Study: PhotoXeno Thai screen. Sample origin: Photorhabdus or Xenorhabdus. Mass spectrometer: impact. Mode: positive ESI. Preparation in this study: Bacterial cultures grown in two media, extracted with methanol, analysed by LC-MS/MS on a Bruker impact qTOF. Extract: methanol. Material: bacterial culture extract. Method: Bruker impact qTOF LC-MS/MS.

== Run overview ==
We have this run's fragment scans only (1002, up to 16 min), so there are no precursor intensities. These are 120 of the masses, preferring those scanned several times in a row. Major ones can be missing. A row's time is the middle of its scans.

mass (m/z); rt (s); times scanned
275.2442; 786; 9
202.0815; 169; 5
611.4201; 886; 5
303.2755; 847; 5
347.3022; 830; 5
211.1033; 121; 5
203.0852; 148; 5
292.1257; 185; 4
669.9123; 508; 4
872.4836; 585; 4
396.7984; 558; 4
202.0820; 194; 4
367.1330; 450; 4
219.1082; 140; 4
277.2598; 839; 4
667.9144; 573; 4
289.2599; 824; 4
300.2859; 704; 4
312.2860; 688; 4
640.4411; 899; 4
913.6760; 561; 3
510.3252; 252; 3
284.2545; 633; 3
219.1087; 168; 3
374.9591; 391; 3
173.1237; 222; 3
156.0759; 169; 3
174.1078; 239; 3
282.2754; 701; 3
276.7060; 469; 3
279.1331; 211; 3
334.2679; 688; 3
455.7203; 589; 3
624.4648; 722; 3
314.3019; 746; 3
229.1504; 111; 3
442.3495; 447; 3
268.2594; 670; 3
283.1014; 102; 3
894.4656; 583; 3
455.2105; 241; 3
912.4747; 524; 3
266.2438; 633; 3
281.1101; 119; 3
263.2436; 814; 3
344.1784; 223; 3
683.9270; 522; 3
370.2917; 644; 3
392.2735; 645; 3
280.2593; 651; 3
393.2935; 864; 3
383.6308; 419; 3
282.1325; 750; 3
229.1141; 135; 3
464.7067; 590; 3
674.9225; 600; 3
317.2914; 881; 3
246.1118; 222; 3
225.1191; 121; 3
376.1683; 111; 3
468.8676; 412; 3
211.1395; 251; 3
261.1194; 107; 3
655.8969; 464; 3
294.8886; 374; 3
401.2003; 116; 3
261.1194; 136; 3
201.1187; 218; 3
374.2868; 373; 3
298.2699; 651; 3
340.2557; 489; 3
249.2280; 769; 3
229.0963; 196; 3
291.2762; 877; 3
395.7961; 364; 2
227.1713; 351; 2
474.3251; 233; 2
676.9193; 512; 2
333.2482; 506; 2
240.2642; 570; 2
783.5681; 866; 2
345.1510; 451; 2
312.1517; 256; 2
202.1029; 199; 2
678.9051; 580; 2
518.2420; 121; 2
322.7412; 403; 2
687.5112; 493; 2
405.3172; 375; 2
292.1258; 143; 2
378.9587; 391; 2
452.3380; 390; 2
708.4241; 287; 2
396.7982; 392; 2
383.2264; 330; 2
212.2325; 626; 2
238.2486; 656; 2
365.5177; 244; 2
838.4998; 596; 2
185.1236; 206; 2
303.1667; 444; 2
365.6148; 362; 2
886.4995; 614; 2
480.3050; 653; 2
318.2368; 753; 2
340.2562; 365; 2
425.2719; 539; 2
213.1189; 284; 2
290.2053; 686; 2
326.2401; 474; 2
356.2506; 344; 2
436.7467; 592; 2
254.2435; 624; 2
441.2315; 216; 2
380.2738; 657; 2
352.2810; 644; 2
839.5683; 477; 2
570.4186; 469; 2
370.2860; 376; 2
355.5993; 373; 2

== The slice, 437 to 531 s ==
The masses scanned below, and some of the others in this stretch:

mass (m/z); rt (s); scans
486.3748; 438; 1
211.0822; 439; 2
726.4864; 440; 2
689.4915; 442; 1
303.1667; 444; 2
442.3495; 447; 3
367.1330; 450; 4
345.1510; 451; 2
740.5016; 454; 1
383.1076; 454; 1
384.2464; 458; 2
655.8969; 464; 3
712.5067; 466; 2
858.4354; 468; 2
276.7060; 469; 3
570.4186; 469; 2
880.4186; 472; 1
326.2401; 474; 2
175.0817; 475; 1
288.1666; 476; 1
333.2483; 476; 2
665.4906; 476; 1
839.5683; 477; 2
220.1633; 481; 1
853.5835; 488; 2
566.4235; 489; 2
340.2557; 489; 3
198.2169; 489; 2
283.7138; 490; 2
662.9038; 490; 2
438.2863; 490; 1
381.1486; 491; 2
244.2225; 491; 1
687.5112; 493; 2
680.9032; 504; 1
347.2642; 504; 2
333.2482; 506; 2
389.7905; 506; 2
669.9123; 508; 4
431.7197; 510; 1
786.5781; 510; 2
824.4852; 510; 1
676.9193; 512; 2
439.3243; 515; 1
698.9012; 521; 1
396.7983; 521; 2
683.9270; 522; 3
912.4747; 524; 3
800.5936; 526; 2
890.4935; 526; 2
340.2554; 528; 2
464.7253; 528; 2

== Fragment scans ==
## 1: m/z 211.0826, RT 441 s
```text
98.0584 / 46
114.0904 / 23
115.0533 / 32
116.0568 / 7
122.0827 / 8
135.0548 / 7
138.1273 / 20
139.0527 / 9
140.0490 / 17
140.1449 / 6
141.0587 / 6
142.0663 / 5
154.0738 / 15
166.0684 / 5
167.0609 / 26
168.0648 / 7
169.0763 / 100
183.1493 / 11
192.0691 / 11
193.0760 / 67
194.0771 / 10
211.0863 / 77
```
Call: Likely 1-acetyl beta carboline, CC(=O)c1nccc2c1[nH]c1ccccc12 (C13H10N2O, [M+H]+). (p = 0.89). Class: Harmala alkaloids.
Fragment ions:
211.0863 C13H11N2O+ (precursor)
193.0760 C13H9N2+
169.0763 C11H9N2+
167.0609 C11H7N2+
140.0490 C10H6N+
139.0527 C11H7+
135.0548 C7H7N2O+
115.0533 C9H7+
Candidates for C13H10N2O [M+H]+, with the chance of each:
1-acetyl beta carboline, CC(=O)c1nccc2c1[nH]c1ccccc12 (0.89)
none of these (0.11)

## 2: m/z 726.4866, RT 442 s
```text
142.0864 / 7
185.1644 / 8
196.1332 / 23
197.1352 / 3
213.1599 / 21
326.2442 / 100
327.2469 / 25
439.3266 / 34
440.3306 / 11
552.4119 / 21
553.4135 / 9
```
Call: Likely formula C39H63N7O6 ([M+H]+, ion C39H64N7O6+). (p = 0.81).
Fragment ions:
213.1599 C11H21N2O2+
196.1332 C11H18NO2+
185.1644 C10H21N2O+
142.0864 C7H12NO2+
Candidates for C39H63N7O6 [M+H]+, with the chance of each:
CNC(C(=O)NC(C(=O)N(C)C(C(=O)N(C)C(C(=O)N(C)C(C(=O)NCC(=O)c1c[nH]c2ccccc12)C(C)C)C(C)C)C(C)C)C(C)C)C(C)C (in silico) (0.15)
CC(C)C(N)C(=O)N(C)C(C(=O)N(C)C(C(=O)N(C)C(C(=O)N(C)C(C(=O)NCC(=O)c1c[nH]c2ccccc12)C(C)C)C(C)C)C(C)C)C(C)C (in silico) (0.03)
none of these (0.82)

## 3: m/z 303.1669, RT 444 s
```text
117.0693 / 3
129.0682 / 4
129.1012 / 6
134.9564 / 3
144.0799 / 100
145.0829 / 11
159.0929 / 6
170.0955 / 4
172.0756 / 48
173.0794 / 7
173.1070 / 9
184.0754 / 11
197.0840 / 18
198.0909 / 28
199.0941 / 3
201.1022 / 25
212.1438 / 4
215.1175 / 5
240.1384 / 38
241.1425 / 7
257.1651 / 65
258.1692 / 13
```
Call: Tentative composition C17H23N2O3+. (p = 0.77).
Fragment ions:
257.1651 C16H21N2O+
240.1384 C16H18NO+
215.1175 C13H15N2O+
212.1438 C15H18N+
201.1022 C12H13N2O+
198.0909 C13H12NO+
184.0754 C12H10NO+
173.1070 C11H13N2+
172.0756 C11H10NO+
170.0955 C12H12N+
144.0799 C10H10N+
129.1012 C6H13N2O+

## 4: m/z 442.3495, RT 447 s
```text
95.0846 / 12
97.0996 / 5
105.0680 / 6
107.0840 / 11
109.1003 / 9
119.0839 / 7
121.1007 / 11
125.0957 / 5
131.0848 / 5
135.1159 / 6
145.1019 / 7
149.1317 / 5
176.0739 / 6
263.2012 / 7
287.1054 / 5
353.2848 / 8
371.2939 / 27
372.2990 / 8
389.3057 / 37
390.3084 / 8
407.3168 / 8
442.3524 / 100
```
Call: Likely formula C25H44O5 ([M+NH4]+, ion C25H48NO5+). (p = 0.77).
Fragment ions:
442.3524 C25H48NO5+ (precursor)
407.3168 C25H43O4+
389.3057 C25H41O3+
371.2939 C25H39O2+
353.2848 C25H37O+
149.1317 C11H17+
145.1019 C11H13+
135.1159 C10H15+
131.0848 C10H11+
125.0957 C8H13O+
121.1007 C9H13+
119.0839 C9H11+
109.1003 C8H13+
107.0840 C8H11+
105.0680 C8H9+
97.0996 C7H13+
95.0846 C7H11+

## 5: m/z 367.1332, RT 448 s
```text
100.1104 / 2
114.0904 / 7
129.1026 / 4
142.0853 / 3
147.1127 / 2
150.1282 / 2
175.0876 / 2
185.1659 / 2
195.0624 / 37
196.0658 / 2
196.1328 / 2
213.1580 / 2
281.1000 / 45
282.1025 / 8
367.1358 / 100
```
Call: Tentative composition C16H24NaO8+. This scan alone may not settle the call. (p = 0.71)

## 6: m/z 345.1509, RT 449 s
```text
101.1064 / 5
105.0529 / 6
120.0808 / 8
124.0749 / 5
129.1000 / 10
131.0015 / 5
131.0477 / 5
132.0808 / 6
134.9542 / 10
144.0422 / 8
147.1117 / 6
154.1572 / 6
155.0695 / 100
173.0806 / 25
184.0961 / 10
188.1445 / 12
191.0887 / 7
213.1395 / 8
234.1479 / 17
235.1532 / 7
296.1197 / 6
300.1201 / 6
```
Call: Ion formula C16H25O8+; adduct and structure open. Another ion of the same compound would help confirm this. (p = 0.95).
Fragment ions:
191.0887 C8H15O5+
173.0806 C8H13O4+
155.0695 C8H11O3+
131.0477 C9H7O+
105.0529 C4H9O3+

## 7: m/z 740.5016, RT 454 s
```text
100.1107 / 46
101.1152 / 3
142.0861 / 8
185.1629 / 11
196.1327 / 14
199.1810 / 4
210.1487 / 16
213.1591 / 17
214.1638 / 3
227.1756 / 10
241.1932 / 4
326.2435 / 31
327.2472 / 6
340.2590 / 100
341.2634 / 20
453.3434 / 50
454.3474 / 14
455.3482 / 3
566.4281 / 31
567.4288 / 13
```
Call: By mass alone: 100.1107 C6H14N+. Formula: undetermined. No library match. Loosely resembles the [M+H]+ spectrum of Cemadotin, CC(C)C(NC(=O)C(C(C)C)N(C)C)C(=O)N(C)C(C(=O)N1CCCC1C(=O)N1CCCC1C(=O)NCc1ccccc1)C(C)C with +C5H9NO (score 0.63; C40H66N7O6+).

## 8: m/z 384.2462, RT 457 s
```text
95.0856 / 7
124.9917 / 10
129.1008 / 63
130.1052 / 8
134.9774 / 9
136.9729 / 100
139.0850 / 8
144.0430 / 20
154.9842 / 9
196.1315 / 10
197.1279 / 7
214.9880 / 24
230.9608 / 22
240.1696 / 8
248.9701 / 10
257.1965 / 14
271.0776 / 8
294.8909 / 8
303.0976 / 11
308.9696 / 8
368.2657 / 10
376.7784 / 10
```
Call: By mass alone: 95.0856 C7H11+. Formula: undetermined. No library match.

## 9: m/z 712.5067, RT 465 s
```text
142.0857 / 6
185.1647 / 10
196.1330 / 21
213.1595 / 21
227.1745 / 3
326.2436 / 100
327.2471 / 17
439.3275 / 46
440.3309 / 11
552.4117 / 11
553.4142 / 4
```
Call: [M+H]+ of C39H65N7O5; a weak lead is Rhabdopeptide J, CNC(C(=O)NC(C(=O)N(C)C(C(=O)N(C)C(C(=O)N(C)C(C(=O)NCCc1c[nH]c2ccccc12)C(C)C)C(C)C)C(C)C)C(C)C)C(C)C or something close to it. (p = 0.51). Class: Carboxylic acids and derivatives.
Fragment ions:
213.1595 C11H21N2O2+
196.1330 C11H18NO2+
185.1647 C10H21N2O+
142.0857 C7H12NO2+
Candidates for C39H65N7O5 [M+H]+, with the chance of each:
Rhabdopeptide J, CNC(C(=O)NC(C(=O)N(C)C(C(=O)N(C)C(C(=O)N(C)C(C(=O)NCCc1c[nH]c2ccccc12)C(C)C)C(C)C)C(C)C)C(C)C)C(C)C (0.37)
CC(C)C(N)C(=O)N(C)C(C(=O)N(C)C(C(=O)N(C)C(C(=O)N(C)C(C(=O)NCCc1c[nH]c2ccccc12)C(C)C)C(C)C)C(C)C)C(C)C (in silico) (0.03)
none of these (0.60)

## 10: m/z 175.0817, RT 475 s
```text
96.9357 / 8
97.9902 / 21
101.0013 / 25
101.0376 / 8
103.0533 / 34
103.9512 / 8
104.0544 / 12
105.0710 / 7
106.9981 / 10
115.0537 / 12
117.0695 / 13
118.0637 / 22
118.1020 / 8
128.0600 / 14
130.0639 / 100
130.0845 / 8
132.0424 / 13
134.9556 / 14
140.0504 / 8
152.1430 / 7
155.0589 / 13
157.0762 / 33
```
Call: Formula: undetermined. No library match.

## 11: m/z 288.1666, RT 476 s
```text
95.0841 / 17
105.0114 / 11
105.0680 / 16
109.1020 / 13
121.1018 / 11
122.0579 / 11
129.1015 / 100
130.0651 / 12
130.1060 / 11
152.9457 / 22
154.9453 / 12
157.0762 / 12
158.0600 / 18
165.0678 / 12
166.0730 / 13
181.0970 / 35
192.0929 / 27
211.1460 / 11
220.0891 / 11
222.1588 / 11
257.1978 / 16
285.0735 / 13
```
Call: By mass alone: 121.1018 C9H13+, 109.1020 C8H13+. Formula: undetermined. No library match.

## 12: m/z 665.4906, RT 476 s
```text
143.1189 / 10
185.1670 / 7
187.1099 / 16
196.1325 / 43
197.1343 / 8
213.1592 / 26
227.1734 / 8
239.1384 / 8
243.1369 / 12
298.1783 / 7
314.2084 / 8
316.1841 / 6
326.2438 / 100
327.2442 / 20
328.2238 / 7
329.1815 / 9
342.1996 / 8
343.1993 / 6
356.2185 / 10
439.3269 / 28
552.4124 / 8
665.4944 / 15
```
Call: Tentative composition C35H65N6O6+. (p = 0.65).
Fragment ions:
665.4944 C35H65N6O6+ (precursor)
439.3269 C23H43N4O4+
342.1996 C16H28N3O5+
316.1841 C14H26N3O5+
298.1783 C19H24NO2+
239.1384 C12H19N2O3+
227.1734 C12H23N2O2+
213.1592 C11H21N2O2+
196.1325 C11H18NO2+
187.1099 C13H15O+
143.1189 C7H15N2O+

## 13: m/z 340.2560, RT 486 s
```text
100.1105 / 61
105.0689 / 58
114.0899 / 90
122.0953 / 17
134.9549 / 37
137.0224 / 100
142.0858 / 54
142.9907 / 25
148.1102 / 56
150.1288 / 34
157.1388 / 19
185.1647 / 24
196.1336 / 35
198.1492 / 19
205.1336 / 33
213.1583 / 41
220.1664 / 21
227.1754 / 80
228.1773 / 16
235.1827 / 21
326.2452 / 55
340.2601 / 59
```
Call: By mass alone: 100.1105 C6H14N+. Formula: undetermined. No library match.

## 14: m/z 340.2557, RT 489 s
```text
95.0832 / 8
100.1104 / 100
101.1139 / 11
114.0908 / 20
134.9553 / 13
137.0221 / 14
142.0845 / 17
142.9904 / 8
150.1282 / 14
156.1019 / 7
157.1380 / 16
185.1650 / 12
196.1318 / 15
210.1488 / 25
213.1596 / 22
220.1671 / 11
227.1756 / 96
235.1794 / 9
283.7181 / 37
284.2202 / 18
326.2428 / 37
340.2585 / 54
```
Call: By mass alone: 150.1282 C10H16N+, 100.1104 C6H14N+. Formula: undetermined. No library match.

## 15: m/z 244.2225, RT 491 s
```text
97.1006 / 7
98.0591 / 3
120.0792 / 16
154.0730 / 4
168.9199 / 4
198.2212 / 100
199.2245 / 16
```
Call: Likely formula C14H29NO2 ([M+H]+, ion C14H30NO2+). (p = 0.83). Class: Carboxylic acids and derivatives.
Fragment ions:
198.2212 C13H28N+
97.1006 C7H13+
Candidates for C14H29NO2 [M+H]+, with the chance of each:
2-Amino-tetradecanoic acid, CCCCCCCCCCCCC(N)C(=O)O (0.45)
CC(C)CCCCCCCCCC(N)C(=O)O (in silico) (0.06)
none of these (0.49)

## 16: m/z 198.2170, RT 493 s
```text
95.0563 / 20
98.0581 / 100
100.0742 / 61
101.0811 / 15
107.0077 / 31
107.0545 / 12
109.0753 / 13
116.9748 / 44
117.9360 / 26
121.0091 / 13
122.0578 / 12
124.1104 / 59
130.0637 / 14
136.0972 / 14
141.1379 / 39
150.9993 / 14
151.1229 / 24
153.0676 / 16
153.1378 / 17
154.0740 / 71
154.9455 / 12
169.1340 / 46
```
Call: Formula: undetermined. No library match.

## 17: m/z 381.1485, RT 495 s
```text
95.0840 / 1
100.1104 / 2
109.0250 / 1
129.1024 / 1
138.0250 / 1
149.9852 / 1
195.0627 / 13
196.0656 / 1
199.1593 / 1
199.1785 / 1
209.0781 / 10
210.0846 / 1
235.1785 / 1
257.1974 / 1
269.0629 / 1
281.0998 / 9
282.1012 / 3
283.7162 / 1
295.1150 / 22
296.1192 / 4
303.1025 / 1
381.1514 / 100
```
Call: Likely formula C17H26O8 ([M+Na]+, ion C17H26NaO8+). (p = 0.95).
Fragment ions:
381.1514 C17H26NaO8+ (precursor)
303.1025 C11H20NaO8+
Candidates for C17H26O8 [M+Na]+, with the chance of each:
CC1CCC(=O)OC(C)CC(=O)OC(C)CC(=O)OC(C)CC(=O)O1 (in silico) (0.15)
CCC1CC(=O)OC(C)CC(=O)OC(C)CC(=O)OC(C)CC(=O)O1 (in silico) (0.05)
none of these (0.80)

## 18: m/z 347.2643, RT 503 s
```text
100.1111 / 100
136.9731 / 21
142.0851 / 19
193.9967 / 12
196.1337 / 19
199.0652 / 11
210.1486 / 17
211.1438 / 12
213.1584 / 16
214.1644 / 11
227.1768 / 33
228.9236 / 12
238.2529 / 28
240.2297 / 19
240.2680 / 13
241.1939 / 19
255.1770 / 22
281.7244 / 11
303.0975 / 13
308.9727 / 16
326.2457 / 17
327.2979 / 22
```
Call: By mass alone: 100.1111 C6H14N+. Formula candidates: C21H35N2O2+, score 0.12. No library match.

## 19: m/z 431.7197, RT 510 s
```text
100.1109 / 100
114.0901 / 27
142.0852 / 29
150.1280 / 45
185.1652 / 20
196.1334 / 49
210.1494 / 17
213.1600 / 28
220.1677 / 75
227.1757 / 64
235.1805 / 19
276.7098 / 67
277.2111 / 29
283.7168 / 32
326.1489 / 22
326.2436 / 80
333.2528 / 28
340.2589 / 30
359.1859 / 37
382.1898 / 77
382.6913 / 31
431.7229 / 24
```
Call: By mass alone: 150.1280 C10H16N+, 100.1109 C6H14N+. Formula: undetermined. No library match.

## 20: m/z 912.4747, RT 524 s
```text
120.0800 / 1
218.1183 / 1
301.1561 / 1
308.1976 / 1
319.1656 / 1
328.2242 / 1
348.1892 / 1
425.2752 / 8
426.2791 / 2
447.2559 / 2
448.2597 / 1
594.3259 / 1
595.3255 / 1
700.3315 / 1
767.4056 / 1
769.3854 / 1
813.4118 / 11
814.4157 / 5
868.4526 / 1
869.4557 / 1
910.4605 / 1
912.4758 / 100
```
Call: Likely formula C47H67N7O10 ([M+Na]+, ion C47H67N7NaO10+). (p = 0.79). Class: Peptidomimetics. Another ion of the same compound would help confirm this.
Fragment ions:
912.4758 C47H67N7NaO10+ (precursor)
218.1183 C13H16NO2+

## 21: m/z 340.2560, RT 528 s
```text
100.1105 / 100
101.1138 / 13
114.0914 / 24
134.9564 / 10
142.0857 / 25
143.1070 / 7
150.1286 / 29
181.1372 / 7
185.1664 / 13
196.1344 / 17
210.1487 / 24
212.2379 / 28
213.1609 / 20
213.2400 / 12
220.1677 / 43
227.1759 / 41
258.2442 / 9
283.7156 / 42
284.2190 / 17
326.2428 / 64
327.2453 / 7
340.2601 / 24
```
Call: By mass alone: 150.1286 C10H16N+, 100.1105 C6H14N+. Formula candidates: C18H34N3O3+, score 0.33. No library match.

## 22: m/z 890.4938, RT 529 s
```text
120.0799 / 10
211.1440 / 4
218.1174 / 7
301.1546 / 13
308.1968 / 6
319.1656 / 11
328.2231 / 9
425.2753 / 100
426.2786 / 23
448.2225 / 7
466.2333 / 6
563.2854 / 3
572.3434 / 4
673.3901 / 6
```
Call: Elutes with scan 20, and the two masses fit one molecule, C47H67N7O10, as [M+Na]+ there and [M+H]+ here. The ion is then C47H68N7O10+.
Fragment ions:
218.1174 C13H16NO2+

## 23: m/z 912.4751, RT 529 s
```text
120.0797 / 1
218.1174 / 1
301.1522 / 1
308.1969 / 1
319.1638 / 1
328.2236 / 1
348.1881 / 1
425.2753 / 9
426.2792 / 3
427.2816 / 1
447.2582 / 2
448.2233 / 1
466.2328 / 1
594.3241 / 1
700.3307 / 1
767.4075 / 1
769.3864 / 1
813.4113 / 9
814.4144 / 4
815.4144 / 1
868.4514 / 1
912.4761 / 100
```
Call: Likely formula C47H67N7O10 ([M+Na]+, ion C47H67N7NaO10+). Another ion of the same compound would help confirm this. (p = 0.79).
Fragment ions:
912.4761 C47H67N7NaO10+ (precursor)
218.1174 C13H16NO2+

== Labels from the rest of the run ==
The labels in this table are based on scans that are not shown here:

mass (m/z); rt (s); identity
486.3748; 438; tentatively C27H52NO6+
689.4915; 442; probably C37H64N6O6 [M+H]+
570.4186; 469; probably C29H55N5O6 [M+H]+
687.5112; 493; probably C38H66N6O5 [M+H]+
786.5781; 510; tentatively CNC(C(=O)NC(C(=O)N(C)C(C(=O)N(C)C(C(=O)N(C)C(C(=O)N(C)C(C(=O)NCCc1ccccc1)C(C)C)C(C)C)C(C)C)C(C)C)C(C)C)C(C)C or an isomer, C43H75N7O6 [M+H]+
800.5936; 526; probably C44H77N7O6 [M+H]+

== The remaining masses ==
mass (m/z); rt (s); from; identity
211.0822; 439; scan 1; likely 1-acetyl beta carboline, C13H10N2O [M+H]+
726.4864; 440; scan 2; probably C39H63N7O6 [M+H]+
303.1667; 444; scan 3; tentatively C17H23N2O3+
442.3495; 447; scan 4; probably C25H44O5 [M+NH4]+
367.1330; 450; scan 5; tentatively C16H24NaO8+
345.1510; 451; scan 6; probably C16H25O8+
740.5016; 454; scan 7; not assigned
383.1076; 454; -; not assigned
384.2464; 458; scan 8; not assigned
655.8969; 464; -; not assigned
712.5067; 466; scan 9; tentatively Rhabdopeptide J or an isomer, C39H65N7O5 [M+H]+
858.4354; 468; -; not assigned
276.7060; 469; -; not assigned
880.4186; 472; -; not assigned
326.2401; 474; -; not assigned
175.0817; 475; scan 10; not assigned
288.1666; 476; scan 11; not assigned
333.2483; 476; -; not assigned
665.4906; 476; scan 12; tentatively C35H65N6O6+
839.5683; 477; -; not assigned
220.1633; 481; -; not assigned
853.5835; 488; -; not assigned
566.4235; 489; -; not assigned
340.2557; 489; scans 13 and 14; not assigned
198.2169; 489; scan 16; not assigned
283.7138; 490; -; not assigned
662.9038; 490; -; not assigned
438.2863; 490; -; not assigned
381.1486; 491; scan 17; probably C17H26O8 [M+Na]+
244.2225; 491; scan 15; probably C14H29NO2 [M+H]+
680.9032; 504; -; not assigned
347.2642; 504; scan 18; not assigned
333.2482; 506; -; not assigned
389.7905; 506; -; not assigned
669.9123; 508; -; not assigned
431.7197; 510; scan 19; not assigned
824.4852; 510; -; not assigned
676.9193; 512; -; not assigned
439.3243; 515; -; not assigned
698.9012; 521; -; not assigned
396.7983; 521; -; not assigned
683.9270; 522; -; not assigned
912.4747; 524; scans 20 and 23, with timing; probably [M+Na]+ of the molecule that gives 890.4935 (C47H67N7O10)
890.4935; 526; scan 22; probably C47H67N7O10 [M+H]+
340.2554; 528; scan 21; not assigned
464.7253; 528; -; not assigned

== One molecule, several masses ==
- At 526 s, 2 masses probably come from one molecule, C47H67N7O10: 890.4935 [M+H]+ and 912.4747 [M+Na]+.